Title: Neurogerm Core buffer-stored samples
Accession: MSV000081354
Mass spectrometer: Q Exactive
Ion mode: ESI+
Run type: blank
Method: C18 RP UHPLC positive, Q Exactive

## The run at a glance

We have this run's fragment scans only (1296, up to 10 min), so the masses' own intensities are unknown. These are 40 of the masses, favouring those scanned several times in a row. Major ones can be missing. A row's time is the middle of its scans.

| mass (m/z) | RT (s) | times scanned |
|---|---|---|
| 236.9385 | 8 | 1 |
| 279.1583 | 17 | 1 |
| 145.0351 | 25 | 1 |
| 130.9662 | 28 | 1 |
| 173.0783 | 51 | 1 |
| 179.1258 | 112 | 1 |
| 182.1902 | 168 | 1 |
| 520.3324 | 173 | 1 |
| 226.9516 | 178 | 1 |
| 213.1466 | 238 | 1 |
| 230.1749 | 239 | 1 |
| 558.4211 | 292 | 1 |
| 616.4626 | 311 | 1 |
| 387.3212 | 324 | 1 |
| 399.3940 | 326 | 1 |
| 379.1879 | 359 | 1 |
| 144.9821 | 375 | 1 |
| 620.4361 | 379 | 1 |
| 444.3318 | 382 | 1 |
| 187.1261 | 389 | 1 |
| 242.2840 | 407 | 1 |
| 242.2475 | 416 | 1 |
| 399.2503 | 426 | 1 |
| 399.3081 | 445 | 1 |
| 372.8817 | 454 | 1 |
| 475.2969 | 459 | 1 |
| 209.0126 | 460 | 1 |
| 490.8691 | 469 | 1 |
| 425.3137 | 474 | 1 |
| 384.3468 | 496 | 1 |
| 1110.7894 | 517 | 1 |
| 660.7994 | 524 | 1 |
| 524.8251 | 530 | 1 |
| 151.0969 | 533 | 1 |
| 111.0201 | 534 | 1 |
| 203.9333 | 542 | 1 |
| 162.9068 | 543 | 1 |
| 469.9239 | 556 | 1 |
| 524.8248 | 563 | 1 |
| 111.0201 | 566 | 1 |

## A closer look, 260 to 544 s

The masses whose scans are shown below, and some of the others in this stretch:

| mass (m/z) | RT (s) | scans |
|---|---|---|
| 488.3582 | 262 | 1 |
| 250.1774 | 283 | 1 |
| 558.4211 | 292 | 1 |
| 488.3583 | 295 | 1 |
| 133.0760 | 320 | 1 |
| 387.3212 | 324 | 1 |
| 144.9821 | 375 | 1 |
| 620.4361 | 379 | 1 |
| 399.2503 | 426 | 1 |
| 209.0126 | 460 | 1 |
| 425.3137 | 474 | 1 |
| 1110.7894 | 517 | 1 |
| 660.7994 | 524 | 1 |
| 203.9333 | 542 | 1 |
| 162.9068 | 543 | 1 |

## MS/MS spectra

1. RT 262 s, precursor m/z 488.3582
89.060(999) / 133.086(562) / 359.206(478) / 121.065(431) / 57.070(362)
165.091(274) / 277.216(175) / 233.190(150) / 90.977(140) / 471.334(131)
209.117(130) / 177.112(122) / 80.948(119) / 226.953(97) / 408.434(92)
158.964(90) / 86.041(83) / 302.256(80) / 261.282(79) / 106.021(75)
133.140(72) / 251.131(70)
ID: [M+NH4]+ of C26H46O7, probably CC(C)(C)CC(C)(C)c1ccc(OCCOCCOCCOCCOCCOCCO)cc1. Estimated probability 0.76. Likely class: Benzene and substituted derivatives.
Possible structures for C26H46O7 [M+NH4]+ (probability):
CC(C)(C)CC(C)(C)c1ccc(OCCOCCOCCOCCOCCOCCO)cc1, p=0.76
something else, p=0.24
Peak assignments:
57.070: C4H9+ (piece *C(C)(C)C)
121.065: C8H9O+
165.091: C10H13O2+
209.117: C12H17O3+
233.190: C16H25O+ (piece *CCOc1ccc(C(C)(C)CC(C)(C)C)cc1)
359.206: C18H31O7+ (piece *c1ccc(OCCOCCOCCOCCOCCOCCO)cc1)
471.334: C26H47O7+ (NH3 lost)

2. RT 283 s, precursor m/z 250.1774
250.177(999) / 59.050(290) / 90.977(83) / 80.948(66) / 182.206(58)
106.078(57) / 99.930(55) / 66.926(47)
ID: [M+Na]+ of C13H25NO2; a weak lead is 13-aminotridec-8-enoic acid, NCCCCC=CCCCCCCC(=O)O or something close to it. Another ion of the same compound would help confirm this. Estimated probability 0.62.
Peak assignments:
59.050: C3H7O+
106.078: C8H10+•
250.177: C13H25NNaO2+ precursor

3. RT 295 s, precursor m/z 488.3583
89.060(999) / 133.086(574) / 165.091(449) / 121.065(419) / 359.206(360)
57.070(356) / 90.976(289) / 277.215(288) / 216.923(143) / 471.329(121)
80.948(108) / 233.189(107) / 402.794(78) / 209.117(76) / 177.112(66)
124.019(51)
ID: [M+NH4]+ of C26H46O7, probably CC(C)(C)CC(C)(C)c1ccc(OCCOCCOCCOCCOCCOCCO)cc1. Estimated probability 0.73.
Possible structures for C26H46O7 [M+NH4]+ (probability):
CC(C)(C)CC(C)(C)c1ccc(OCCOCCOCCOCCOCCOCCO)cc1, p=0.73
something else, p=0.27
Peak assignments:
57.070: C4H9+ (piece *C(C)(C)C)
121.065: C8H9O+
165.091: C10H13O2+
209.117: C12H17O3+
233.189: C16H25O+ (piece *CCOc1ccc(C(C)(C)CC(C)(C)C)cc1)
359.206: C18H31O7+ (piece *c1ccc(OCCOCCOCCOCCOCCOCCO)cc1)

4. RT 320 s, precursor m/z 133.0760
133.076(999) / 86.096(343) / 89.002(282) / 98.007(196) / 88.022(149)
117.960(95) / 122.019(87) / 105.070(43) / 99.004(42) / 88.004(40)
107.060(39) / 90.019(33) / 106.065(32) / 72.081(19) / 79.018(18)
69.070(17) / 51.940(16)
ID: Tentative composition C8H9N2+. Possibly formed in the source.

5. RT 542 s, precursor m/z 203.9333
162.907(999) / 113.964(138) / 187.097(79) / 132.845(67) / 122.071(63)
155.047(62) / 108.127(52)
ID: Likely inorganic or metal-containing ion. Estimated probability 0.80.

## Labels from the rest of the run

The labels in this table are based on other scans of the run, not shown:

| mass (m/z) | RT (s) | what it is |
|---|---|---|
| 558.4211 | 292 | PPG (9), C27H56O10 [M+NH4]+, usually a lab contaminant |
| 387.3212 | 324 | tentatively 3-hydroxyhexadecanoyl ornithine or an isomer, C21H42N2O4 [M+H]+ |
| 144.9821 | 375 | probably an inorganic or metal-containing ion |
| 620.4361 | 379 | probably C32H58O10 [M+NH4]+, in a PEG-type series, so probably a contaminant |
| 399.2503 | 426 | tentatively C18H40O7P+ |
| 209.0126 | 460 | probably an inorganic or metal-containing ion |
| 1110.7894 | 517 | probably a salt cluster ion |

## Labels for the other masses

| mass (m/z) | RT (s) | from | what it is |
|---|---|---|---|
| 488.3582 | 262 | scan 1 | likely CC(C)(C)CC(C)(C)c1ccc(OCCOCCOCCOCCOCCOCCO)cc1, C26H46O7 [M+NH4]+, usually a lab contaminant |
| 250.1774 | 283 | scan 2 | tentatively 13-aminotridec-8-enoic acid or an isomer, C13H25NO2 [M+Na]+ |
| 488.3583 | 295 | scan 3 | likely CC(C)(C)CC(C)(C)c1ccc(OCCOCCOCCOCCOCCOCCO)cc1, C26H46O7 [M+NH4]+, usually a lab contaminant |
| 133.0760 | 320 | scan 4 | tentatively C8H9N2+ |
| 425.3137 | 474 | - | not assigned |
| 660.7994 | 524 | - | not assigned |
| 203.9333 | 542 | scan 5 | probably an inorganic or metal-containing ion |
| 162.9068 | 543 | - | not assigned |